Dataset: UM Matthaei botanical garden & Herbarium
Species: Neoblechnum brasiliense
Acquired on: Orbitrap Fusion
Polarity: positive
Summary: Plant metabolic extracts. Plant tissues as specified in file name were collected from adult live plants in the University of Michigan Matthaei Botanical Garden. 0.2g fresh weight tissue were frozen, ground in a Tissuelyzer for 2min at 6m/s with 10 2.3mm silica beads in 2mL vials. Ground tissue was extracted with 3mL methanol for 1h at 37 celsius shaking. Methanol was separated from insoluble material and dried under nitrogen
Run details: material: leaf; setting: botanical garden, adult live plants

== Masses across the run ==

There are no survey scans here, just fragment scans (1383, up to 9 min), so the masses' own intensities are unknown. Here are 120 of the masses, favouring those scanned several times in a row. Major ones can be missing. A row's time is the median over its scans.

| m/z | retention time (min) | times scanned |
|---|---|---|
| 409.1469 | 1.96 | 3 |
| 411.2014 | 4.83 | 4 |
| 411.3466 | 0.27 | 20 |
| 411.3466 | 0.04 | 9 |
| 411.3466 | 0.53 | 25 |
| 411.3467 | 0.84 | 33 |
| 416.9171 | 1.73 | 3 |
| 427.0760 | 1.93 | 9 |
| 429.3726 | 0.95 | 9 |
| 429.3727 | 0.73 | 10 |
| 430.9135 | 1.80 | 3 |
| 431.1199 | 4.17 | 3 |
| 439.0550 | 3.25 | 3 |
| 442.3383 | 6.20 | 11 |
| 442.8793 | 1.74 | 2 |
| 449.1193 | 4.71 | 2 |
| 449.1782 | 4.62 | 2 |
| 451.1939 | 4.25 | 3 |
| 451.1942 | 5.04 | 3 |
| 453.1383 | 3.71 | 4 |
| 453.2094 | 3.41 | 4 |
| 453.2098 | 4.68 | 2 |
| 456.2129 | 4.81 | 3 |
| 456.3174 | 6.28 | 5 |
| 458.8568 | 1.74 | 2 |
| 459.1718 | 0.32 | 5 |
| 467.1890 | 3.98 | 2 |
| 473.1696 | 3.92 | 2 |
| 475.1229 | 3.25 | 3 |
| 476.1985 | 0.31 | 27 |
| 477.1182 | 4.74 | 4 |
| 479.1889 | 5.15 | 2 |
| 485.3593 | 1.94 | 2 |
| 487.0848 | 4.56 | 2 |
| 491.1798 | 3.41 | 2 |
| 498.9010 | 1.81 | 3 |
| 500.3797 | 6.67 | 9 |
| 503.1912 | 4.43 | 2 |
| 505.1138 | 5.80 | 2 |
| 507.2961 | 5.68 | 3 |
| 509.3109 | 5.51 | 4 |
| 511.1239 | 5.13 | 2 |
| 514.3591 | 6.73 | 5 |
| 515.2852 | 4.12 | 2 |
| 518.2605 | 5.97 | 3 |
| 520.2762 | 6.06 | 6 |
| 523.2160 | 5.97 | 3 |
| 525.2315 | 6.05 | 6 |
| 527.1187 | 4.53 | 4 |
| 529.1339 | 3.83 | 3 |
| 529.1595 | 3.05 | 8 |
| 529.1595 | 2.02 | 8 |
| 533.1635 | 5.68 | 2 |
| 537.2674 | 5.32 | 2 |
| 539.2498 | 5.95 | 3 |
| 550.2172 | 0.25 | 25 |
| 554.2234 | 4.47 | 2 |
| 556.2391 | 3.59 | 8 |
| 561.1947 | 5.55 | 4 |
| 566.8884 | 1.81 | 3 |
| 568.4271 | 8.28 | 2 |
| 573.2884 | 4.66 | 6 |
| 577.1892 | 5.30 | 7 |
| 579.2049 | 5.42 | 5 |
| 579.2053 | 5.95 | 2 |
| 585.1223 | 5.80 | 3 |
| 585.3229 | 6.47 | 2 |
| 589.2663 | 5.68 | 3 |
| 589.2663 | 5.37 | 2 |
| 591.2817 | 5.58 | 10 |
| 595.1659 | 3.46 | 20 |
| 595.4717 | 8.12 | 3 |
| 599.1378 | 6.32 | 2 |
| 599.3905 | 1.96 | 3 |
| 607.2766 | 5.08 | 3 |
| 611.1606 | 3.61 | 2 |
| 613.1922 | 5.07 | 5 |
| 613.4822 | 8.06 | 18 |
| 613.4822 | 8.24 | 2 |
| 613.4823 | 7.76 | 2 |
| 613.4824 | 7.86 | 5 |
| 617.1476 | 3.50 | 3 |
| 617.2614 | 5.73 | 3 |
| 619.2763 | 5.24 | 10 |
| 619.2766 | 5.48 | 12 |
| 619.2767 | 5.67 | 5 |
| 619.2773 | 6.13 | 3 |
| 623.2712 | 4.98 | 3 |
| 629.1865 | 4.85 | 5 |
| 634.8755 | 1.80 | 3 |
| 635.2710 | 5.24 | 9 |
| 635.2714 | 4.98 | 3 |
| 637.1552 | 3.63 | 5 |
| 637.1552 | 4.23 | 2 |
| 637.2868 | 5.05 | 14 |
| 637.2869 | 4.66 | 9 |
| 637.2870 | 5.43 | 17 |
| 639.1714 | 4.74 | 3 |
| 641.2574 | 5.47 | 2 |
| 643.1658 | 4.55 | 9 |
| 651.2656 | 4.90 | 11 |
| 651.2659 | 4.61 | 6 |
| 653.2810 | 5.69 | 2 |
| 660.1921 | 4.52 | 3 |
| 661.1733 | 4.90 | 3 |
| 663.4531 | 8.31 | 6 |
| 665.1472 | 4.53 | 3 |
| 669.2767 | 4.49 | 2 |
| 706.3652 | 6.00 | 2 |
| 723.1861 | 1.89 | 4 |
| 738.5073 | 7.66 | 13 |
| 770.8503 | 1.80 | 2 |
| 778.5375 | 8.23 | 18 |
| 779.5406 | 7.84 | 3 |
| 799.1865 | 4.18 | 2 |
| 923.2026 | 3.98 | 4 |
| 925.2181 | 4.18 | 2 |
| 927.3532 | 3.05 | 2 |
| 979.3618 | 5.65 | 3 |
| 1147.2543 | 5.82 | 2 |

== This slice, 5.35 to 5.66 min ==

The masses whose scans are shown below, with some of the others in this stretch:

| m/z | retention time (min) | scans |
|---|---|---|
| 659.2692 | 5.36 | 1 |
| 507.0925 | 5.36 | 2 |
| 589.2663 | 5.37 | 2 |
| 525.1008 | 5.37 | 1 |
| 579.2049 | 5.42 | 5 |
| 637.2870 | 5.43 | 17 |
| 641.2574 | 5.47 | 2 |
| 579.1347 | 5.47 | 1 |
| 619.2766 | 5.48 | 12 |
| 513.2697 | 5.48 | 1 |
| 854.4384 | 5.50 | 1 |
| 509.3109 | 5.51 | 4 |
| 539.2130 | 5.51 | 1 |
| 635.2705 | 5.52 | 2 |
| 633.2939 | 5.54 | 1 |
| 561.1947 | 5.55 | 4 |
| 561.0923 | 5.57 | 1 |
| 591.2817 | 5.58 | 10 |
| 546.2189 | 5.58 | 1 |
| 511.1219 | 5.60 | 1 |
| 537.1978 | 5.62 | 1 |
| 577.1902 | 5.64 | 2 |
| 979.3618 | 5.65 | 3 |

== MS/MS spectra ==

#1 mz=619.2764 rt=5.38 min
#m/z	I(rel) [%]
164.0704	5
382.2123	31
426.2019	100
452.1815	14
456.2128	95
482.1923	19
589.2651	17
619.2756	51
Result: Ion formula probably C33H39N4O8+. This scan alone may not settle the call. Estimated probability 0.74.
Annotated peaks:
- 164.0704: C9H10NO2+
- 382.2123: C22H28N3O3+
- 426.2019: C23H28N3O5+
- 452.1815: C24H26N3O6+
- 456.2128: C24H30N3O6+
- 482.1923: C25H28N3O7+
- 589.2651: C32H37N4O7+
- 619.2756: C33H39N4O8+ (precursor)

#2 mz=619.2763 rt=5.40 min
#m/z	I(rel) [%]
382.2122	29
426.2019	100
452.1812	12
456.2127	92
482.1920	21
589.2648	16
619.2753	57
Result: Ion formula probably C33H39N4O8+. This scan alone may not settle the call. Estimated probability 0.74.
Annotated peaks:
- 382.2122: C22H28N3O3+
- 426.2019: C23H28N3O5+
- 452.1812: C24H26N3O6+
- 456.2127: C24H30N3O6+
- 482.1920: C25H28N3O7+
- 589.2648: C32H37N4O7+
- 619.2753: C33H39N4O8+ (precursor)

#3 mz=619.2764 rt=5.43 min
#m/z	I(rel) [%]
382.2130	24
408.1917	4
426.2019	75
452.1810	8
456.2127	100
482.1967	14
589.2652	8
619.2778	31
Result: Ion formula probably C33H39N4O8+. This scan alone may not settle the call. Estimated probability 0.74.
Annotated peaks:
- 382.2130: C22H28N3O3+
- 408.1917: C23H26N3O4+
- 426.2019: C23H28N3O5+
- 452.1810: C24H26N3O6+
- 456.2127: C24H30N3O6+
- 482.1967: C30H28NO5+
- 589.2652: C32H37N4O7+
- 619.2778: C33H39N4O8+ (precursor)

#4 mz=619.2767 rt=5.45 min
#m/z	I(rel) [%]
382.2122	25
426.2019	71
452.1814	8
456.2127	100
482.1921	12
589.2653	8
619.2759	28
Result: Ion formula probably C33H39N4O8+. This scan alone may not settle the call. Estimated probability 0.74.
Annotated peaks:
- 382.2122: C22H28N3O3+
- 426.2019: C23H28N3O5+
- 452.1814: C24H26N3O6+
- 456.2127: C24H30N3O6+
- 482.1921: C25H28N3O7+
- 589.2653: C32H37N4O7+
- 619.2759: C33H39N4O8+ (precursor)

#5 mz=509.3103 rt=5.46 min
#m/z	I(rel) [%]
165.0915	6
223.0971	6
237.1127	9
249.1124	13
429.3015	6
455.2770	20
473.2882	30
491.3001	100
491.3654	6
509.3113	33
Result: Ion formula probably C28H45O8+. This scan alone may not settle the call. Estimated probability 0.69.
Annotated peaks:
- 165.0915: C10H13O2+
- 223.0971: C12H15O4+
- 237.1127: C13H17O4+
- 249.1124: C14H17O4+
- 429.3015: C27H41O4+
- 455.2770: C28H39O5+
- 473.2882: C28H41O6+
- 491.3001: C28H43O7+
- 509.3113: C28H45O8+ (precursor)

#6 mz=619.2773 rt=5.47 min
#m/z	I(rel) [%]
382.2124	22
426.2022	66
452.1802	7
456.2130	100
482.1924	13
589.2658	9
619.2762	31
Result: Ion formula probably C33H39N4O8+. This scan alone may not settle the call. Estimated probability 0.71.
Annotated peaks:
- 382.2124: C22H28N3O3+
- 426.2022: C23H28N3O5+
- 452.1802: C24H26N3O6+
- 456.2130: C24H30N3O6+
- 482.1924: C25H28N3O7+
- 589.2658: C32H37N4O7+
- 619.2762: C33H39N4O8+ (precursor)

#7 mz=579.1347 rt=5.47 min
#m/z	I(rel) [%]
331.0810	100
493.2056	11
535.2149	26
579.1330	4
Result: C26H27O15+; most likely C26H26O15 as [M+H]+. No structure assigned. Estimated probability 0.76.
Annotated peaks:
- 331.0810: C17H15O7+
- 579.1330: C26H27O15+ (precursor)
Ranked candidates:
- COc1cc(-c2[o+]c3cc(O)cc(O)c3cc2OC2OC(COC(=O)CC(=O)O)C(O)C(O)C2O)cc(OC)c1O as [M]+: 0.19
- tricin 7-(6-malonylglucoside), COc1cc(-c2cc(=O)c3c(O)cc(OC4OC(COC(=O)CC(=O)O)C(O)C(O)C4O)cc3o2)cc(OC)c1O as [M+H]+: 0.10
- other: 0.71

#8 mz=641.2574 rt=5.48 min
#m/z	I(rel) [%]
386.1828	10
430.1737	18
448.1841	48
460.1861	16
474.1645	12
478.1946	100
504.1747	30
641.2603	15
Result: Ion formula probably C33H38N4NaO8+. This ion alone may not settle the call. Estimated probability 0.61.
Annotated peaks:
- 430.1737: C23H25N3NaO4+
- 448.1841: C23H27N3NaO5+
- 478.1946: C24H29N3NaO6+
- 641.2603: C33H38N4NaO8+ (precursor)

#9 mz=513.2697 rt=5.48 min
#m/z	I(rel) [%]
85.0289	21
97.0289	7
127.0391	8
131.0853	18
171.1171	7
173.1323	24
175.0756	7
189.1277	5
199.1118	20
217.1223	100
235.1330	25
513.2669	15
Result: Ion formula probably C26H41O10+. Estimated probability 0.57.
Annotated peaks:
- 85.0289: C4H5O2+
- 97.0289: C5H5O2+
- 127.0391: C6H7O3+
- 131.0853: C10H11+
- 171.1171: C13H15+
- 173.1323: C13H17+
- 175.0756: C11H11O2+
- 189.1277: C13H17O+
- 199.1118: C14H15O+
- 217.1223: C14H17O2+
- 235.1330: C14H19O3+
- 513.2669: C26H41O10+ (precursor)

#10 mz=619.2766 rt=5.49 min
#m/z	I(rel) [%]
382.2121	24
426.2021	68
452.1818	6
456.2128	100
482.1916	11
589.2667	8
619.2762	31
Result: Ion formula probably C33H39N4O8+. This scan alone may not settle the call. Estimated probability 0.72.
Annotated peaks:
- 382.2121: C22H28N3O3+
- 426.2021: C23H28N3O5+
- 452.1818: C24H26N3O6+
- 456.2128: C24H30N3O6+
- 482.1916: C25H28N3O7+
- 589.2667: C32H37N4O7+
- 619.2762: C33H39N4O8+ (precursor)

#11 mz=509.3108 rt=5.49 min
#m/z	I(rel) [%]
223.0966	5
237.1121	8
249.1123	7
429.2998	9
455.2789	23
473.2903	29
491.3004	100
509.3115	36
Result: Ion formula probably C28H45O8+. This scan alone may not settle the call. Estimated probability 0.70.
Annotated peaks:
- 223.0966: C12H15O4+
- 237.1121: C13H17O4+
- 249.1123: C14H17O4+
- 429.2998: C27H41O4+
- 455.2789: C28H39O5+
- 473.2903: C28H41O6+
- 491.3004: C28H43O7+
- 509.3115: C28H45O8+ (precursor)

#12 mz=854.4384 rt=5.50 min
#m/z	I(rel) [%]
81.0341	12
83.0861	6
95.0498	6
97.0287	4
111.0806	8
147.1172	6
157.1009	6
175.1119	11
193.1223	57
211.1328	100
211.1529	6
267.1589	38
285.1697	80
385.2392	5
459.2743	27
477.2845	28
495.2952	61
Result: Ion formula probably C39H68NO19+. Estimated probability 0.68.
Annotated peaks:
- 81.0341: C5H5O+
- 83.0861: C6H11+
- 95.0498: C6H7O+
- 97.0287: C5H5O2+
- 111.0806: C7H11O+
- 147.1172: C11H15+
- 157.1009: C12H13+
- 175.1119: C12H15O+
- 193.1223: C12H17O2+
- 211.1328: C12H19O3+
- 267.1589: C15H23O4+
- 285.1697: C15H25O5+
- 459.2743: C27H39O6+
- 477.2845: C27H41O7+
- 495.2952: C27H43O8+

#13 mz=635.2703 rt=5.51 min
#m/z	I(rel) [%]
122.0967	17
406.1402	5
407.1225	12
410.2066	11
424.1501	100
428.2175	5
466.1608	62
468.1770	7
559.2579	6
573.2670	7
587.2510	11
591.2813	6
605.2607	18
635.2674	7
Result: Ion formula probably C30H44NaO13+. This scan alone may not settle the call.

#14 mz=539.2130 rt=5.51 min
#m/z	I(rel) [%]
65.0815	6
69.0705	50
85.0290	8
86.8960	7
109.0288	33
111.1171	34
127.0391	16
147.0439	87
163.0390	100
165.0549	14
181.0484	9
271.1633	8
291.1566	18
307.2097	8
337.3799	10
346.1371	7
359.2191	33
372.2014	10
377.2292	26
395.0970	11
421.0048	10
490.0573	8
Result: Ion formula probably C26H35O12+. Estimated probability 0.77.
Annotated peaks:
- 69.0705: C5H9+
- 85.0290: C4H5O2+
- 109.0288: C6H5O2+
- 111.1171: C8H15+
- 127.0391: C6H7O3+
- 147.0439: C9H7O2+
- 163.0390: C9H7O3+
- 165.0549: C9H9O3+
- 395.0970: C18H19O10+

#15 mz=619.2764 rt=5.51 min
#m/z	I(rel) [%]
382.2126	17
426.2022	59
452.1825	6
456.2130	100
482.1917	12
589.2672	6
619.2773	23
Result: C33H39N4O8+; most likely C33H38N4O8 as [M+H]+. No structure assigned. This scan alone may not settle the call. Estimated probability 0.71.
Annotated peaks:
- 382.2126: C22H28N3O3+
- 426.2022: C23H28N3O5+
- 452.1825: C24H26N3O6+
- 456.2130: C24H30N3O6+
- 482.1917: C25H28N3O7+
- 589.2672: C32H37N4O7+
- 619.2773: C33H39N4O8+ (precursor)

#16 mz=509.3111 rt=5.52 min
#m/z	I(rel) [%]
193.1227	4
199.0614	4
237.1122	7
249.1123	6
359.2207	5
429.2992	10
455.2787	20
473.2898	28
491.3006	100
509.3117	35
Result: Ion formula probably C28H45O8+. This scan alone may not settle the call. Estimated probability 0.70.
Annotated peaks:
- 193.1227: C12H17O2+
- 237.1122: C13H17O4+
- 249.1123: C14H17O4+
- 359.2207: C22H31O4+
- 429.2992: C27H41O4+
- 455.2787: C28H39O5+
- 473.2898: C28H41O6+
- 491.3006: C28H43O7+
- 509.3117: C28H45O8+ (precursor)

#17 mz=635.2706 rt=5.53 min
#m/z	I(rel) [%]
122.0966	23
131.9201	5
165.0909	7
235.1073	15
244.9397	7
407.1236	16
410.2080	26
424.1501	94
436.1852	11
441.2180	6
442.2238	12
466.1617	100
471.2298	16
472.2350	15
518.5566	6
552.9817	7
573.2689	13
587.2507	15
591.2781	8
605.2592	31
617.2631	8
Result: Ion formula probably C30H44NaO13+. This scan alone may not settle the call.

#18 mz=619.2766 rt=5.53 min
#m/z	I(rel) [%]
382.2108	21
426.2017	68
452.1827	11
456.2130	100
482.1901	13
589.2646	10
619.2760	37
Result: Ion formula probably C33H39N4O8+. This scan alone may not settle the call. Estimated probability 0.73.
Annotated peaks:
- 382.2108: C22H28N3O3+
- 426.2017: C23H28N3O5+
- 452.1827: C24H26N3O6+
- 456.2130: C24H30N3O6+
- 482.1901: C25H28N3O7+
- 589.2646: C32H37N4O7+
- 619.2760: C33H39N4O8+ (precursor)

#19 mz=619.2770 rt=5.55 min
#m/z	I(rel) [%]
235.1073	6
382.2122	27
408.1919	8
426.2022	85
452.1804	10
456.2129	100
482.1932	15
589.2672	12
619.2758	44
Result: Ion formula probably C33H39N4O8+. This scan alone may not settle the call. Estimated probability 0.72.
Annotated peaks:
- 235.1073: C12H15N2O3+
- 382.2122: C22H28N3O3+
- 408.1919: C23H26N3O4+
- 426.2022: C23H28N3O5+
- 452.1804: C24H26N3O6+
- 456.2129: C24H30N3O6+
- 482.1932: C25H28N3O7+
- 589.2672: C32H37N4O7+
- 619.2758: C33H39N4O8+ (precursor)

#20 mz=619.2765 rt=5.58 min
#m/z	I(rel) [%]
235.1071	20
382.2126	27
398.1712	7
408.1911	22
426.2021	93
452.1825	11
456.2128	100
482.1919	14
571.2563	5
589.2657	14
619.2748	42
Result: Ion formula probably C33H39N4O8+. This scan alone may not settle the call. Estimated probability 0.73.
Annotated peaks:
- 235.1071: C12H15N2O3+
- 382.2126: C22H28N3O3+
- 398.1712: C21H24N3O5+
- 408.1911: C23H26N3O4+
- 426.2021: C23H28N3O5+
- 452.1825: C24H26N3O6+
- 456.2128: C24H30N3O6+
- 482.1919: C25H28N3O7+
- 571.2563: C32H35N4O6+
- 589.2657: C32H37N4O7+
- 619.2748: C33H39N4O8+ (precursor)

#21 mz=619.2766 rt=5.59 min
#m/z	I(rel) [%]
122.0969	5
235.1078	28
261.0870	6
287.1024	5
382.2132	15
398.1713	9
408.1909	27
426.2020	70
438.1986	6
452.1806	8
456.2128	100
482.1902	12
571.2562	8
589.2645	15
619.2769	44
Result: C33H39N4O8+; most likely C33H38N4O8 as [M+H]+. No structure assigned. This scan alone may not settle the call. Estimated probability 0.70.
Annotated peaks:
- 122.0969: C8H12N+
- 235.1078: C12H15N2O3+
- 261.0870: C13H13N2O4+
- 287.1024: C15H15N2O4+
- 382.2132: C22H28N3O3+
- 398.1713: C21H24N3O5+
- 408.1909: C23H26N3O4+
- 426.2020: C23H28N3O5+
- 452.1806: C24H26N3O6+
- 456.2128: C24H30N3O6+
- 482.1902: C25H28N3O7+
- 571.2562: C32H35N4O6+
- 589.2645: C32H37N4O7+
- 619.2769: C33H39N4O8+ (precursor)

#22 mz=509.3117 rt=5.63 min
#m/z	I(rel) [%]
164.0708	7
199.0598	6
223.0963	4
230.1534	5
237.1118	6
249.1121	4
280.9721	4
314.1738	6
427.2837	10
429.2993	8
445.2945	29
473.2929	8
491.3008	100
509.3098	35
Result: Ion formula probably C28H45O8+. Estimated probability 0.72.
Annotated peaks:
- 199.0598: C9H11O5+
- 223.0963: C12H15O4+
- 237.1118: C13H17O4+
- 249.1121: C14H17O4+
- 427.2837: C27H39O4+
- 429.2993: C27H41O4+
- 445.2945: C27H41O5+
- 491.3008: C28H43O7+
- 509.3098: C28H45O8+ (precursor)

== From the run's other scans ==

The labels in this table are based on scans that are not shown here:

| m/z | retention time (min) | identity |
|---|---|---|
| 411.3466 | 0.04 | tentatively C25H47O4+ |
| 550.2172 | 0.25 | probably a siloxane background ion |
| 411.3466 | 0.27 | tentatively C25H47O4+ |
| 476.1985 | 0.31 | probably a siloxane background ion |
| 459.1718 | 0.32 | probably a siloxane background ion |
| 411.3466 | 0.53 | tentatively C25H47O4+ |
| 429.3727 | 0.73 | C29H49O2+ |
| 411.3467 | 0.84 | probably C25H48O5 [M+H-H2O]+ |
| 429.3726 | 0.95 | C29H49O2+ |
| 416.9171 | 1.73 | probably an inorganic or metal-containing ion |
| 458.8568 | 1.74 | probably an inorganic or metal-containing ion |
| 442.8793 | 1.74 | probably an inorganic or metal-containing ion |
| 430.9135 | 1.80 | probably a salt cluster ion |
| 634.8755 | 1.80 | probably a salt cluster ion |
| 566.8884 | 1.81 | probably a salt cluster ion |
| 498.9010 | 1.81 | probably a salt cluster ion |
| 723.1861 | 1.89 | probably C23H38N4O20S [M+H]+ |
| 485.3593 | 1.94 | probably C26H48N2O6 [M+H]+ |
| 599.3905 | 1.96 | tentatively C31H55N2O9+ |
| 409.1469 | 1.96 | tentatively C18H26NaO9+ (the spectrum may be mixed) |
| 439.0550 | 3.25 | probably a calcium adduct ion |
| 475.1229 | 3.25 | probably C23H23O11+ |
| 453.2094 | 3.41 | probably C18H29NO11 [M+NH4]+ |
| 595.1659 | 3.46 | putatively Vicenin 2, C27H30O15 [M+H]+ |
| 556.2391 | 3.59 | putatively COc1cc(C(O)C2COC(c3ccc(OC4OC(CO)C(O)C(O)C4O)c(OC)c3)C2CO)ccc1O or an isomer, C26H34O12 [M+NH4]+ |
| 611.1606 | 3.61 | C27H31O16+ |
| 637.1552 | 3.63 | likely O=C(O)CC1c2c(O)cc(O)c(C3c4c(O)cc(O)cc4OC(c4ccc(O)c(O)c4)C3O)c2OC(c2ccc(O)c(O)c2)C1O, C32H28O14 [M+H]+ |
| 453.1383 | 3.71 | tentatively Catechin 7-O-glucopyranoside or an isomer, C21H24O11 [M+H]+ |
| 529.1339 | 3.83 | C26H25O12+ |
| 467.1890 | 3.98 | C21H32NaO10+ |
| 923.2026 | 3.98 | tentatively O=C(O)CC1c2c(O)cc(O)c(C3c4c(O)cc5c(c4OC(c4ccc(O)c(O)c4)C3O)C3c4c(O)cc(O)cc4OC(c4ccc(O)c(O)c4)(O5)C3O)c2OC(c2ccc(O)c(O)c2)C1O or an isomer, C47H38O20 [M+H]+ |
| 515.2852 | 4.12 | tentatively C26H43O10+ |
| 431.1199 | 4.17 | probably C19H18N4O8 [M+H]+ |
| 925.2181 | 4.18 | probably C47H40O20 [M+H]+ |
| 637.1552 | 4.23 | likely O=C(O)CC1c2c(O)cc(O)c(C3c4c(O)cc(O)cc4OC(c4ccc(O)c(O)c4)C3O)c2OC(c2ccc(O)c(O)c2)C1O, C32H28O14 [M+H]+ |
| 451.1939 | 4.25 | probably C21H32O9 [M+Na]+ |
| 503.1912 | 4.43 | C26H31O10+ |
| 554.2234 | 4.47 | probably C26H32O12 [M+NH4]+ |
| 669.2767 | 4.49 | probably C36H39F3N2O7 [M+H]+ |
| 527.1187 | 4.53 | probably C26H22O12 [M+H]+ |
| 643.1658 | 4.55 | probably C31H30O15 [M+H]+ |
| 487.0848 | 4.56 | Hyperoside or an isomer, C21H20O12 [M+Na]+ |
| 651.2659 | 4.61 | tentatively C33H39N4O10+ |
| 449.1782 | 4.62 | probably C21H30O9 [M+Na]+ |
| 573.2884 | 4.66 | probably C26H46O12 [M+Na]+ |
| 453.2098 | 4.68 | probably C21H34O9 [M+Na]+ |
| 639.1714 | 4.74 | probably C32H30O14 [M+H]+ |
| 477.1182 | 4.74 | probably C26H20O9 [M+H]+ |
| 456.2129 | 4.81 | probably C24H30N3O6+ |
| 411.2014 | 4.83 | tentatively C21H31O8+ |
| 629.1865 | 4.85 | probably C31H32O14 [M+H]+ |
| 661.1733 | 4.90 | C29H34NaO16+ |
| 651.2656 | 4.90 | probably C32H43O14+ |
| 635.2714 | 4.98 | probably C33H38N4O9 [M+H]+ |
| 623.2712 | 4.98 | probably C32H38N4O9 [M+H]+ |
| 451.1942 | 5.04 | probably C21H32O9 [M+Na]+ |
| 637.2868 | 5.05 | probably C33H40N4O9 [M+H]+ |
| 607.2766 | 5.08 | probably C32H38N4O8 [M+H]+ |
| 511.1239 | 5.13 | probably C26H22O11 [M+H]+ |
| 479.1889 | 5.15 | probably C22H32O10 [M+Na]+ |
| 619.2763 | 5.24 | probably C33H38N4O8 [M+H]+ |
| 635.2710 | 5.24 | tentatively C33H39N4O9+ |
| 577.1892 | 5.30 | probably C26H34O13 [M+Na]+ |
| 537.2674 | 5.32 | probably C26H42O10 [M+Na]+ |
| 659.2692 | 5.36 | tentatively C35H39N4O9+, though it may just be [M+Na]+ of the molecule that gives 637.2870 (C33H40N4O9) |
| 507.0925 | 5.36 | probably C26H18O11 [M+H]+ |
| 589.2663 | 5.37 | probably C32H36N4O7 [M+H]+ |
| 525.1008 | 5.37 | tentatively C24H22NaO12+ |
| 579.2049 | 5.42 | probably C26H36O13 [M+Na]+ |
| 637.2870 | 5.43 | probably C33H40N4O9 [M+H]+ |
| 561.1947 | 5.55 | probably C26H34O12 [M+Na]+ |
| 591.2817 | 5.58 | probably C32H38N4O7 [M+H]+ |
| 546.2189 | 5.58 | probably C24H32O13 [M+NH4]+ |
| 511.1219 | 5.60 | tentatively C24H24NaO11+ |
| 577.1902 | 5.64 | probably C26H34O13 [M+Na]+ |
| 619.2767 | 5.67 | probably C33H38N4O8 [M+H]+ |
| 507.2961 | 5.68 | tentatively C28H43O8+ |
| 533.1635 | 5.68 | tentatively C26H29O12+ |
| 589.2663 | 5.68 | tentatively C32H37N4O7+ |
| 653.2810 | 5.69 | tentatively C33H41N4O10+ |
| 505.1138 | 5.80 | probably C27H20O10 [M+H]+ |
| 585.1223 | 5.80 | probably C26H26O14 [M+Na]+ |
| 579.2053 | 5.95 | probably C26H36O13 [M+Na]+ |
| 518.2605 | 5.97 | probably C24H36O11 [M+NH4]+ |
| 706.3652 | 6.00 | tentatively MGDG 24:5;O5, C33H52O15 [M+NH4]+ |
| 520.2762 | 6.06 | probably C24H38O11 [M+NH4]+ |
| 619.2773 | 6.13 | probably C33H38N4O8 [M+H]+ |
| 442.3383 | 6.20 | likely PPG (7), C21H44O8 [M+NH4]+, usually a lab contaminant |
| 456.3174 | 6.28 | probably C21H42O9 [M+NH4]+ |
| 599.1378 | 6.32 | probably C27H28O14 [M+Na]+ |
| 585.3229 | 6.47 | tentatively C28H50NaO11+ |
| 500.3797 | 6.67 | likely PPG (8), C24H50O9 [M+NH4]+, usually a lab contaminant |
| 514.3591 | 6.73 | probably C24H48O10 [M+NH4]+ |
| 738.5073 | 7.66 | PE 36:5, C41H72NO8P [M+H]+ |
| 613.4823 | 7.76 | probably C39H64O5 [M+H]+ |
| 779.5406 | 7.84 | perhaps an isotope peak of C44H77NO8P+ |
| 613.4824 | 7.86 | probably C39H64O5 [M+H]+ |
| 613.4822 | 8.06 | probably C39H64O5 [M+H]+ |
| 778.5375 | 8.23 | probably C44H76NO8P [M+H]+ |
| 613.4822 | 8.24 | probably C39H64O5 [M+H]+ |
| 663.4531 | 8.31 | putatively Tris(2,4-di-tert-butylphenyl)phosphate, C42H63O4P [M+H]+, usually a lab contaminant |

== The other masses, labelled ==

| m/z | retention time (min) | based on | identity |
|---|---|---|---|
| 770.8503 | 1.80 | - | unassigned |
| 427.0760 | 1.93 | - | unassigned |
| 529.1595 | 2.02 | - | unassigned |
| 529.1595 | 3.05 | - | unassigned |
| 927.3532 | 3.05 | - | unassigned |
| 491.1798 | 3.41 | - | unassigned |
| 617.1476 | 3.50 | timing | probably [M+Na]+ of the molecule that gives 595.1659 (putatively Vicenin 2) |
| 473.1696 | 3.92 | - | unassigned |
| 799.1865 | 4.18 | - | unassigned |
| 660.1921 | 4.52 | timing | probably [M+NH4]+ of the molecule that gives 643.1658 (C31H30O15) |
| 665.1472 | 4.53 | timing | probably [M+Na]+ of the molecule that gives 643.1658 (C31H30O15) |
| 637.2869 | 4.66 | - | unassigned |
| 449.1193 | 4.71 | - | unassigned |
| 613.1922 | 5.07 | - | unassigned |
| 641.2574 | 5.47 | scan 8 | tentatively C33H38N4NaO8+ |
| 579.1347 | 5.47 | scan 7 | probably C26H26O15 [M+H]+ |
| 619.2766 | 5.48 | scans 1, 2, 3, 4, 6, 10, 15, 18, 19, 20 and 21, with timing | probably [M+H-H2O]+ of the molecule that gives 637.2870 (C33H40N4O9) |
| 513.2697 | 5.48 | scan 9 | tentatively C26H41O10+ |
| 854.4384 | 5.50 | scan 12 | tentatively C39H68NO19+ |
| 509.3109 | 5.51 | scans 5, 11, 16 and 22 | tentatively C28H45O8+ |
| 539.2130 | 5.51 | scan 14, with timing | probably [M+H]+ of the molecule that gives 561.1947 (C26H34O12) |
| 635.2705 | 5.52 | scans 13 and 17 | tentatively C30H44NaO13+ |
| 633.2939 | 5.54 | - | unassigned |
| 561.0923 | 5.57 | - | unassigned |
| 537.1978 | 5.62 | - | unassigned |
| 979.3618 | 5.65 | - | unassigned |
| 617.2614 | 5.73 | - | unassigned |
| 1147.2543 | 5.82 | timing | probably [2M+Na]+ of the molecule that gives 585.1223 (C26H26O14) |
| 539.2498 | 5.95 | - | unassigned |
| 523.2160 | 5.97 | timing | probably [M+Na]+ of the molecule that gives 518.2605 (C24H36O11) |
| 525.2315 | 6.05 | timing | probably [M+Na]+ of the molecule that gives 520.2762 (C24H38O11) |
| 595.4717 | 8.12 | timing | probably [M+H-H2O]+ of the molecule that gives 613.4822 (C39H64O5) |
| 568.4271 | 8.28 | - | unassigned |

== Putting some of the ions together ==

- At 3.46 min, 2 masses probably come from one molecule, putatively Vicenin 2 (C27H30O15): 595.1659 [M+H]+ and 617.1476 [M+Na]+.
- At 4.55 min, 3 masses probably come from one molecule, C31H30O15: 643.1658 [M+H]+, 665.1472 [M+Na]+ and 660.1921 [M+NH4]+.
- At 5.43 min, 2 masses probably come from one molecule, C33H40N4O9: 637.2870 [M+H]+ and 619.2766 [M+H-H2O]+.
- At 5.55 min, 2 masses probably come from one molecule, C26H34O12: 561.1947 [M+Na]+ and 539.2130 [M+H]+.
- At 5.80 min, 2 masses probably come from one molecule, C26H26O14: 585.1223 [M+Na]+ and 1147.2543 [2M+Na]+.
- At 5.97 min, 2 masses probably come from one molecule, C24H36O11: 518.2605 [M+NH4]+ and 523.2160 [M+Na]+.
- At 6.06 min, 2 masses probably come from one molecule, C24H38O11: 520.2762 [M+NH4]+ and 525.2315 [M+Na]+.
- At 8.06 min, 2 masses probably come from one molecule, C39H64O5: 613.4822 [M+H]+ and 595.4717 [M+H-H2O]+.